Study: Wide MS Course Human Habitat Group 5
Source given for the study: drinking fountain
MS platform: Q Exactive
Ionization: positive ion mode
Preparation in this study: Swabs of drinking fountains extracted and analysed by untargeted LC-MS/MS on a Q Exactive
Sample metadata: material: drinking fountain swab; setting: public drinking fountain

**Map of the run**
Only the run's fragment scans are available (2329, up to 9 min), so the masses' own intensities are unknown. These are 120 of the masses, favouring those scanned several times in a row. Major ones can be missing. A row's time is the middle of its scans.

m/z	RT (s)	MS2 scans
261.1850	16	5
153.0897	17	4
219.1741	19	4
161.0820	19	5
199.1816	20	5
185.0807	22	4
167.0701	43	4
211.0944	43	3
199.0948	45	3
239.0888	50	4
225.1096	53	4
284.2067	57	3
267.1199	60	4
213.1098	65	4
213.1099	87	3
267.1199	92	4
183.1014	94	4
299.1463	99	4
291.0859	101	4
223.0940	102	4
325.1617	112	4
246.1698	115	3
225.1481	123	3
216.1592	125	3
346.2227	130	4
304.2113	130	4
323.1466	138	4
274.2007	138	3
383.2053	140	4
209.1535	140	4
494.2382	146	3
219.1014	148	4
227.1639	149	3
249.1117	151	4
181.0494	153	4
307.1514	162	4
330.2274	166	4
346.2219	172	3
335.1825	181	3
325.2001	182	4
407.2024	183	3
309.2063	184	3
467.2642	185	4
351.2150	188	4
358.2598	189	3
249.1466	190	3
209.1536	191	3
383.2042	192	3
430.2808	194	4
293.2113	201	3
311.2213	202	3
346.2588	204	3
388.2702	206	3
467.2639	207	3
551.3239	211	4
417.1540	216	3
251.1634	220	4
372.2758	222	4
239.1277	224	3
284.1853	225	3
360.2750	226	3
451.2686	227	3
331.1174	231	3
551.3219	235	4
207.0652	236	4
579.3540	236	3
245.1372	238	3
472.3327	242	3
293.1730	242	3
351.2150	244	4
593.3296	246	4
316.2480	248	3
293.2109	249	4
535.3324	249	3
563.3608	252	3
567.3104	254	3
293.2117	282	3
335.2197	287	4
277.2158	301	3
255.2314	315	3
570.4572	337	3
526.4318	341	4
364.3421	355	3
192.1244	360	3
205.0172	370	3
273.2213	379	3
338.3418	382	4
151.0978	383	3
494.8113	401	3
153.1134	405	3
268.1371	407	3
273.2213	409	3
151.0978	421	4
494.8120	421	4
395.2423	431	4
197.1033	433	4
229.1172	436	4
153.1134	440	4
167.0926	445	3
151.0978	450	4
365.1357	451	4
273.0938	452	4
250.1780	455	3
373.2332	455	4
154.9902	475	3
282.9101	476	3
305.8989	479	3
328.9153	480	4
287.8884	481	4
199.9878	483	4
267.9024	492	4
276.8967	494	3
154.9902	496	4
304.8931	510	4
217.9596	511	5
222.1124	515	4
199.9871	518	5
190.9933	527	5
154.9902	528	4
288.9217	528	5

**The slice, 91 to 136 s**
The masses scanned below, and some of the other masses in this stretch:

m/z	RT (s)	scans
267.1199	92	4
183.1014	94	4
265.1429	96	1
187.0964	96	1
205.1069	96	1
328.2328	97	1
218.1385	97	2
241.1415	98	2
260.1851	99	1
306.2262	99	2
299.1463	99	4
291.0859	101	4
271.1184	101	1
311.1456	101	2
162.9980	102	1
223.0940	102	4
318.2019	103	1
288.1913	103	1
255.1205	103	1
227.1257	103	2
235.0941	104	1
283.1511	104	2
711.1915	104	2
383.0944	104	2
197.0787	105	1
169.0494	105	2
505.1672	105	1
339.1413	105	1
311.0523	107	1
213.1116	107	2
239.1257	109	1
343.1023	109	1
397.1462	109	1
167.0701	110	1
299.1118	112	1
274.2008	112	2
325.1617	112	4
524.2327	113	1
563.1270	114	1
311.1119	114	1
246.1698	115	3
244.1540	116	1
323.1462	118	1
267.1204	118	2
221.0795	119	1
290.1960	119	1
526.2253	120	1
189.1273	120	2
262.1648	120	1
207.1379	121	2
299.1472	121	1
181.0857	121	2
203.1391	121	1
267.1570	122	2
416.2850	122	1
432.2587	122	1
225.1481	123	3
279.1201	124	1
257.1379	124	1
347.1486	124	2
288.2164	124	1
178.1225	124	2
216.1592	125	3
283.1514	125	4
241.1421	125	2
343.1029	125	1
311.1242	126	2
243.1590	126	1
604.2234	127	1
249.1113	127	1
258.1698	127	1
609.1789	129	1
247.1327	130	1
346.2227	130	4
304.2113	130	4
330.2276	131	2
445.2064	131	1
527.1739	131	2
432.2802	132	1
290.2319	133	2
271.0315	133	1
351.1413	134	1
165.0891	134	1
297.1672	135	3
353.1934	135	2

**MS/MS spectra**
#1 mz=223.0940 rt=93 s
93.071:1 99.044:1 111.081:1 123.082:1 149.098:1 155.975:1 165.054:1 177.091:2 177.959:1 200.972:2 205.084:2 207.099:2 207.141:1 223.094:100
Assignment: Ion C10H16NaO4+, likely [M+Na]+ of C10H16O4; structure open.

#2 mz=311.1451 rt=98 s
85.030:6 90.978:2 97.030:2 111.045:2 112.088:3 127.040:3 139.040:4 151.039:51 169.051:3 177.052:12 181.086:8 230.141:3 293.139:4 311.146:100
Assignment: Ion formula probably C14H24NaO6+. This scan alone may not settle the call.
Fragment ions:
311.146 C14H24NaO6+ precursor
181.086 C10H13O3+
177.052 C8H10NaO3+
151.039 C8H7O3+
139.040 C7H7O3+
127.040 C6H7O3+
111.045 C6H7O2+

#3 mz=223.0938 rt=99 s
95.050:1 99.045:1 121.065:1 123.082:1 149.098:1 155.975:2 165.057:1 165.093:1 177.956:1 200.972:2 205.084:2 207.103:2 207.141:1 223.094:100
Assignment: The ion is C10H16NaO4+. This scan alone may not settle the call.

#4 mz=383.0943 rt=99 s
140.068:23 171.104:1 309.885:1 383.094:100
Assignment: The ion is C15H20NaO10+. Another ion of the same compound would help confirm this.

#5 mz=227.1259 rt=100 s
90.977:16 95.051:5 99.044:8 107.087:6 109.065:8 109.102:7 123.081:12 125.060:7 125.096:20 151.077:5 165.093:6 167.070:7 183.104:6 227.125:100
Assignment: Ion formula probably C10H20NaO4+. This spectrum alone may not be enough to confirm it.

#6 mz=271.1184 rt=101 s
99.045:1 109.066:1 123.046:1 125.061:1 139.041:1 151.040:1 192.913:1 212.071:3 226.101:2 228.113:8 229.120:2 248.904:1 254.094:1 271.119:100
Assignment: Losses from the precursor: HNCO to 228.113. Formula candidates: C14H15N4O2+ 0.51. Top candidate: [M+H]+ of C14H14N4O2. Assuming C14H15N4O2+: assigned product ions: 228.113 C13H14N3O+, 212.071 C13H10NO2+. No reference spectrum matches.

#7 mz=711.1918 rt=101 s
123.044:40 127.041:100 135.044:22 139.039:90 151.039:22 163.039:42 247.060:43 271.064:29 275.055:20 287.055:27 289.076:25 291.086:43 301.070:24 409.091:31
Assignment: Ion C35H35O16+, likely [M+H]+ of C35H34O16; structure open.
Chance of each structure for C35H34O16 [M+H]+:
Oc1cc(O)c2c(c1)OC(c1ccc(O)c(O)c1)C(OC1OCC(O)C(O)C1O)C2c1c(O)cc(O)c2c1OC(c1ccc(O)c(O)c1)C(O)C2 (in silico) (0.16)
Oc1cc(O)c2c(c1)OC(c1ccc(O)c(O)c1)C(O)C2c1c(OC2OCC(O)C(O)C2O)cc(O)c2c1OC(c1ccc(O)c(O)c1)C(O)C2 (0.06)
not listed (0.78)
Fragment ions:
409.091 C22H17O8+
301.070 C16H13O6+
291.086 C15H15O6+
289.076 C8H17O11+
287.055 C15H11O6+
275.055 C14H11O6+
247.060 C13H11O5+
163.039 C9H7O3+
151.039 C8H7O3+
139.039 C7H7O3+
135.044 C8H7O2+
123.044 C7H7O2+

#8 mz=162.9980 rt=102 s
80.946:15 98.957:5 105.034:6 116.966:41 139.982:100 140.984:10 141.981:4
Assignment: Likely inorganic or metal-containing ion.

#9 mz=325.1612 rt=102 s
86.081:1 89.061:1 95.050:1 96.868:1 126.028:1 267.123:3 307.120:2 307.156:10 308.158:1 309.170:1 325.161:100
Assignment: Ion formula probably C15H26NaO6+. This scan alone may not settle the call.

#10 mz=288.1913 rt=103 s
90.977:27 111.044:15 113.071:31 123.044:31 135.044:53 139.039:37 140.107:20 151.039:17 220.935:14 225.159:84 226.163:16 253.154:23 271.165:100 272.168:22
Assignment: Ion C13H26N3O4+, likely [M+H]+ of C13H25N3O4; structure open.
Chance of each structure for C13H25N3O4 [M+H]+:
Citrulline-C7:0, CCCCCCC(=O)NC(CCCNC(N)=O)C(=O)O (in silico) (0.10)
not listed (0.90)
Fragment ions:
271.165 C13H23N2O4+ (NH3 lost)
253.154 C13H21N2O3+ (H2O + NH3 lost)
225.159 C12H21N2O2+ (CH5NO2 lost)
151.039 C8H7O3+
140.107 C8H14NO+
139.039 C7H7O3+
135.044 C8H7O2+
123.044 C7H7O2+
113.071 C5H9N2O+
111.044 C6H7O2+

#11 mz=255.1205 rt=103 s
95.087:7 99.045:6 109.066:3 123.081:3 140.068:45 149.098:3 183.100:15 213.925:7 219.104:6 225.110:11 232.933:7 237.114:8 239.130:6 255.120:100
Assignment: Ion formula probably C11H20NaO5+. This spectrum alone may not be enough to confirm it.

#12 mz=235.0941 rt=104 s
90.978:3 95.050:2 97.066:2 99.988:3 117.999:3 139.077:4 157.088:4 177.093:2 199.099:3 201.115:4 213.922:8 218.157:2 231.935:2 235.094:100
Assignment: The ion is C11H16NaO4+. This scan alone may not settle the call.

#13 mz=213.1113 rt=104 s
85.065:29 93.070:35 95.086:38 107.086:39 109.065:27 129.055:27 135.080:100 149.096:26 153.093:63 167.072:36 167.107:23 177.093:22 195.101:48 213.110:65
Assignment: Losses from the precursor: H2O to 195.101, CH2O2 to 167.107, CH2O2 + H2O to 149.096. Small ions: 149.096 C10H13O+, 135.080 C9H11O+, 129.055 C6H9O3+, 109.065 C7H9O+, 107.086 C8H11+, 95.086 C7H11+, 93.070 C7H9+, 85.065 C5H9O+. No confident formula. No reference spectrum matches.

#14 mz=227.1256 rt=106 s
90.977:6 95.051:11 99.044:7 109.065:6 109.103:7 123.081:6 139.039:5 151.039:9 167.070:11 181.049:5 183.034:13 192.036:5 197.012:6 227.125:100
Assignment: Ion formula probably C10H20NaO4+. This spectrum alone may not be enough to confirm it.

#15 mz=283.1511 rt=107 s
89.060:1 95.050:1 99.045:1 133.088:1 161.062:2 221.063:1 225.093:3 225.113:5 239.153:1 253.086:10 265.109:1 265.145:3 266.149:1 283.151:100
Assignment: Ion formula probably C13H24NaO5+. This scan alone may not settle the call.

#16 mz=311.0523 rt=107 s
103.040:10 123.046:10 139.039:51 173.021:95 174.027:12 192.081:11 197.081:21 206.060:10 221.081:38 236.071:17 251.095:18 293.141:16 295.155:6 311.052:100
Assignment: The ion is C15H12NaO6+. Another ion of the same compound would help confirm this.

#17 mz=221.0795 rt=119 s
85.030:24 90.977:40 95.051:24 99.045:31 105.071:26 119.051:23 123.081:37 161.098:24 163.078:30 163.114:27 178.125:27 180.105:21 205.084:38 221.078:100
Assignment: Small ions: 99.045 C5H7O2+. No confident formula. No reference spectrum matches.

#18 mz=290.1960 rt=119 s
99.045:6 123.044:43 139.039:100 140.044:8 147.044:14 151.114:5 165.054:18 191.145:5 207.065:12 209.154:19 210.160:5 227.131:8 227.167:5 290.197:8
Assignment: Ion C14H28NO5+, likely [M+NH4]+ of C14H24O5; structure open. This scan alone may not settle the call.
Fragment ions:
290.197 C14H28NO5+ precursor
209.154 C13H21O2+
147.044 C9H7O2+
139.039 C7H7O3+
123.044 C7H7O2+

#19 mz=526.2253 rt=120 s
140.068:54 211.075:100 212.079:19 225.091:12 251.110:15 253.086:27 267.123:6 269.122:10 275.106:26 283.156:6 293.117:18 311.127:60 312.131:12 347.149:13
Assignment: Ion C25H36NO11+, likely [M+NH4]+ of C25H32O11; structure open.

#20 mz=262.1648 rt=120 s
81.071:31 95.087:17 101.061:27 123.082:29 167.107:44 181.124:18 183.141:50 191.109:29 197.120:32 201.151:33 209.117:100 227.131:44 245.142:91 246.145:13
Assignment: Ion C12H24NO5+, likely [M+NH4]+ of C12H20O5; structure open.

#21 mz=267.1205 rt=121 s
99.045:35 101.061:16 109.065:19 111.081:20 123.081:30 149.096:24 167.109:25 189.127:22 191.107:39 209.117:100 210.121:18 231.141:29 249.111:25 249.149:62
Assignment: Appears at about the same time as scan 20, and together they fit one molecule, C12H20O5, as [M+NH4]+ there and [M+Na]+ here. Going by this scan only: Losses from the precursor: H2O to 249.111. Small ions: 111.081 C7H11O+, 109.065 C7H9O+, 99.045 C5H7O2+. No confident formula. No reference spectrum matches.

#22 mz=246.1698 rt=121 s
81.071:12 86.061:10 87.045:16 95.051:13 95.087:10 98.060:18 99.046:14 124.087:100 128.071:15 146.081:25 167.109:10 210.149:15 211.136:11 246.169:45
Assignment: Ion formula probably C12H24NO4+.

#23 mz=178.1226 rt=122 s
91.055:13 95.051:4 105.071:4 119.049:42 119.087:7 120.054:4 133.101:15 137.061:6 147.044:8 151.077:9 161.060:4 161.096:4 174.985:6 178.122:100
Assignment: The ion is C11H16NO+. This scan alone may not settle the call.
Fragment ions:
178.122 C11H16NO+ precursor
161.096 C11H13O+ (NH3 lost)
133.101 C10H13+ (CH3NO lost)
119.049 C8H7O+ (C3H9N lost)
91.055 C7H7+ (C4H9NO lost)

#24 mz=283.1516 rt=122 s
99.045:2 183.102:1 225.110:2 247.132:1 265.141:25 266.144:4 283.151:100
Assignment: Ion C13H24NaO5+, likely [M+Na]+ of C13H24O5; structure open.
Fragment ions:
283.151 C13H24NaO5+ precursor
265.141 C13H22NaO4+ (H2O lost)
225.110 C10H18NaO4+ (C3H6O lost)
183.102 C10H15O3+
99.045 C5H7O2+

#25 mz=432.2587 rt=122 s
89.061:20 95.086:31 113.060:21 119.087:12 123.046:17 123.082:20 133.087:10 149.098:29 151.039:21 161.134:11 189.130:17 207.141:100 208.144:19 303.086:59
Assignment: Ion formula probably C21H38NO8+. This spectrum alone may not be enough to confirm it. Some main peaks are unassigned, so the spectrum may be mixed.

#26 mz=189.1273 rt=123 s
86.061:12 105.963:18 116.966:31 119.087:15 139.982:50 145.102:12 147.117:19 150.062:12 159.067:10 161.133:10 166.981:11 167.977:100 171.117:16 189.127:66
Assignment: The ion is C13H17O+. This scan alone may not settle the call. Some main peaks are unassigned, so the spectrum may be mixed.

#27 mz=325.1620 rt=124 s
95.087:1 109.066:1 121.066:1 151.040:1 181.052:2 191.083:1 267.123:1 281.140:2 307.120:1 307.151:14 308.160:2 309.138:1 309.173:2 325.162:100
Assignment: Ion formula probably C15H26NaO6+. This scan alone may not settle the call.
Fragment ions:
325.162 C15H26NaO6+ precursor
307.151 C15H24NaO5+ (H2O lost)
151.040 C8H7O3+
109.066 C7H9O+
95.087 C7H11+

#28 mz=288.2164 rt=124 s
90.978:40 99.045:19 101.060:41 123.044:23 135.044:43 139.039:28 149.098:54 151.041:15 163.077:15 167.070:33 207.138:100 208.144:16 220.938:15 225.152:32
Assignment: The ion is C15H30NO4+.

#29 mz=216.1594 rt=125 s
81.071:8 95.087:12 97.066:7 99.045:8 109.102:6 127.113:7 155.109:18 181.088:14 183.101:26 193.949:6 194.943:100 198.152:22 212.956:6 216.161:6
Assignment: Ion C11H22NO3+, likely [M+NH4]+ of C11H18O3; structure open. Some main peaks are unassigned, so the spectrum may be mixed.

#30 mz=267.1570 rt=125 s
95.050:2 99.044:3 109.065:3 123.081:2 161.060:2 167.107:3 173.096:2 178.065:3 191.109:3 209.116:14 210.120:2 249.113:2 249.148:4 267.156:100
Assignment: Ion formula probably C13H24NaO4+. This spectrum alone may not be enough to confirm it.
Fragment ions:
267.156 C13H24NaO4+ precursor
209.116 C10H18NaO3+ (C3H6O lost)
167.107 C10H15O2+
109.065 C7H9O+
99.044 C5H7O2+
95.050 C6H7O+

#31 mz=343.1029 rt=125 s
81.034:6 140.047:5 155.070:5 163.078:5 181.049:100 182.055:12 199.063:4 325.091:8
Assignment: [M+H-H2O]+ of C15H20O10; a weak lead is COc1cc(C(=O)OCC2OC(O)C(O)C(O)C2O)cc(OC)c1O or something close to it. This scan alone may not settle the call.
Chance of each structure for C15H20O10 [M+H-H2O]+:
COc1cc(C(=O)OCC2OC(O)C(O)C(O)C2O)cc(OC)c1O (0.34)
Benzoic acid + 1O, 2MeO, O-Hex, COc1cc(C(=O)OC2OC(CO)C(O)C(O)C2O)cc(OC)c1O (0.05)
not listed (0.61)
Fragment ions:
325.091 C15H17O8+ (H2O lost)
181.049 C9H9O4+
155.070 C8H11O3+
81.034 C5H5O+

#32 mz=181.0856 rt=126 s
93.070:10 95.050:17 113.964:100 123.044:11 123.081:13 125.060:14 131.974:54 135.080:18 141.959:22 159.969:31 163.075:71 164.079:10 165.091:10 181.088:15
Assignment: Ion formula probably C10H13O3+.

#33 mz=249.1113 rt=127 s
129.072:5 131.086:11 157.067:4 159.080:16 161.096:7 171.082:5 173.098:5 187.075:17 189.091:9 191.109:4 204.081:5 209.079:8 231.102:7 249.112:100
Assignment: The ion is C14H17O4+. This scan alone may not settle the call.
Fragment ions:
249.112 C14H17O4+ precursor
231.102 C14H15O3+ (H2O lost)
189.091 C12H13O2+ (C2H4O2 lost)
187.075 C12H11O2+ (C2H6O2 lost)
161.096 C11H13O+ (C3H4O3 lost)
159.080 C11H11O+ (C3H6O3 lost)
131.086 C10H11+

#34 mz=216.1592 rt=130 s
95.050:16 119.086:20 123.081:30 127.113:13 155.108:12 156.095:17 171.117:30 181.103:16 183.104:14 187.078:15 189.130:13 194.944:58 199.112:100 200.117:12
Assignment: The ion is C11H22NO3+. This scan alone may not settle the call. Some main peaks are unassigned, so the spectrum may be mixed.

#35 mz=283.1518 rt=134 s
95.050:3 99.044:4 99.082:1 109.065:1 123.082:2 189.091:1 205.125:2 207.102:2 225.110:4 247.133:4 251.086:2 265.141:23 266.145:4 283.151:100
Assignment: Ion C13H24NaO5+, likely [M+Na]+ of C13H24O5; structure open. This scan alone may not settle the call.
Fragment ions:
283.151 C13H24NaO5+ precursor
265.141 C13H22NaO4+ (H2O lost)
225.110 C10H18NaO4+ (C3H6O lost)
109.065 C7H9O+
99.044 C5H7O2+
95.050 C6H7O+

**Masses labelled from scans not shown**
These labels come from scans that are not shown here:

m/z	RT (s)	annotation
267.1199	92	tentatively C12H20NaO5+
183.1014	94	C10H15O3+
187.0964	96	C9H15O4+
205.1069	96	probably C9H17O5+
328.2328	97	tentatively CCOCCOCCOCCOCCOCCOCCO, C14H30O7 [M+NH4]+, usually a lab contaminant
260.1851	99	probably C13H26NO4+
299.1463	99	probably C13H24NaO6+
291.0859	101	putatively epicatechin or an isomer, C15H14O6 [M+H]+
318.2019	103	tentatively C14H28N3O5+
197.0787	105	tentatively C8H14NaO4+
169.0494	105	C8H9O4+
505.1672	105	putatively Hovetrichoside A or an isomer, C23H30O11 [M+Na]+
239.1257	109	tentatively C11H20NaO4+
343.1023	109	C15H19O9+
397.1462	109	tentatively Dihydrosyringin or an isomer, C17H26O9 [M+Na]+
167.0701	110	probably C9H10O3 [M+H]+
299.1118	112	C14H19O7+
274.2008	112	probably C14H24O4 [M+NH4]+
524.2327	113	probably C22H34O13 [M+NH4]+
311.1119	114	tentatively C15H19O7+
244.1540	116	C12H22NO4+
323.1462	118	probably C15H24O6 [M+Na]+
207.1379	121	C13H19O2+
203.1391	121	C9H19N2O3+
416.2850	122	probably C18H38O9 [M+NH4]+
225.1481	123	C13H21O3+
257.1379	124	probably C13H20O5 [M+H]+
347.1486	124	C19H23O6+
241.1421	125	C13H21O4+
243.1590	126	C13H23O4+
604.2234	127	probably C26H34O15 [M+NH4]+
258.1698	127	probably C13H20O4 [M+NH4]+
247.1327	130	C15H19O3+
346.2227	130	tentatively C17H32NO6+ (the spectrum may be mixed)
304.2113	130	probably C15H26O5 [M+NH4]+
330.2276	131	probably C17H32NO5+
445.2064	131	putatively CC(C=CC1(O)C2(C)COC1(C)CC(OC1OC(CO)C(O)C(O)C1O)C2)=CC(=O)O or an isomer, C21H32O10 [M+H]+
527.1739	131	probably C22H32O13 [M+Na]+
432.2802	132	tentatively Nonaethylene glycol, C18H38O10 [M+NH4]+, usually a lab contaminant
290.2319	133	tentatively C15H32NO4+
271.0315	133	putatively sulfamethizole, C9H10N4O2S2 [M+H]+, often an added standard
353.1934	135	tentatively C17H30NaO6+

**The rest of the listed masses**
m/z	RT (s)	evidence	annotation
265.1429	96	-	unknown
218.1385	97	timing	probably [M+NH4]+ of the molecule that gives 223.0940 (C10H16O4)
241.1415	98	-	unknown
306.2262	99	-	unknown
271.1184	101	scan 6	unknown
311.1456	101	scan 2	tentatively C14H24NaO6+
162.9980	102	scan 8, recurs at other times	probably an inorganic or metal-containing ion (perhaps background, or a peak's tail)
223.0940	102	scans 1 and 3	probably C10H16O4 [M+Na]+
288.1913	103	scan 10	probably C13H25N3O4 [M+H]+
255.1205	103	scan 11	tentatively C11H20NaO5+
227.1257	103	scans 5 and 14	tentatively C10H20NaO4+
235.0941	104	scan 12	probably C11H16NaO4+
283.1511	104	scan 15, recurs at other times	tentatively C13H24NaO5+ (perhaps background, or a peak's tail)
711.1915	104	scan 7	probably C35H34O16 [M+H]+
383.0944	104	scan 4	probably C15H20NaO10+
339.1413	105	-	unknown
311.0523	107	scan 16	probably C15H12NaO6+
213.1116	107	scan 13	unknown
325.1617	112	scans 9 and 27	tentatively C15H26NaO6+
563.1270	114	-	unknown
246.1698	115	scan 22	tentatively C12H24NO4+
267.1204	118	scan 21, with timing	probably [M+Na]+ of the molecule that gives 262.1648 (C12H20O5)
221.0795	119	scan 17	unknown
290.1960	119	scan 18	probably C14H24O5 [M+NH4]+
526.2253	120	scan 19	probably C25H32O11 [M+NH4]+
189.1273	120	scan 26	probably C13H17O+ (the spectrum may be mixed)
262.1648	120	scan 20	probably C12H20O5 [M+NH4]+
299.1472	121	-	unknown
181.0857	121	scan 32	tentatively C10H13O3+
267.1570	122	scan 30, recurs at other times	tentatively C13H24NaO4+ (perhaps background, or a peak's tail)
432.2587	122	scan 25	tentatively C21H38NO8+ (the spectrum may be mixed)
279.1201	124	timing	probably [M+Na]+ of the molecule that gives 257.1379 (C13H20O5)
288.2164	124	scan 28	probably C15H30NO4+
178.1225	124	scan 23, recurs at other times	probably C11H16NO+ (perhaps background, or a peak's tail)
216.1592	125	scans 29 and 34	probably C11H18O3 [M+NH4]+ (the spectrum may be mixed)
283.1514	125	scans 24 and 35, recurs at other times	probably C13H24O5 [M+Na]+ (perhaps background, or a peak's tail)
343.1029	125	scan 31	tentatively COc1cc(C(=O)OCC2OC(O)C(O)C(O)C2O)cc(OC)c1O or an isomer, C15H20O10 [M+H-H2O]+
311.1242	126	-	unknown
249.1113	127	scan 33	probably C14H17O4+
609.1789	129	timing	probably [M+Na]+ of the molecule that gives 604.2234 (C26H34O15)
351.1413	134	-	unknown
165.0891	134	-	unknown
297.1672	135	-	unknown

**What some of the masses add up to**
- At 102 s, 2 masses probably come from one molecule, C10H16O4: 223.0940 [M+Na]+ and 218.1385 [M+NH4]+.
- At 120 s, 2 masses probably come from one molecule, C12H20O5: 262.1648 [M+NH4]+ and 267.1204 [M+Na]+.
- At 124 s, 2 masses probably come from one molecule, C13H20O5: 257.1379 [M+H]+ and 279.1201 [M+Na]+.
- At 127 s, 2 masses probably come from one molecule, C26H34O15: 604.2234 [M+NH4]+ and 609.1789 [M+Na]+.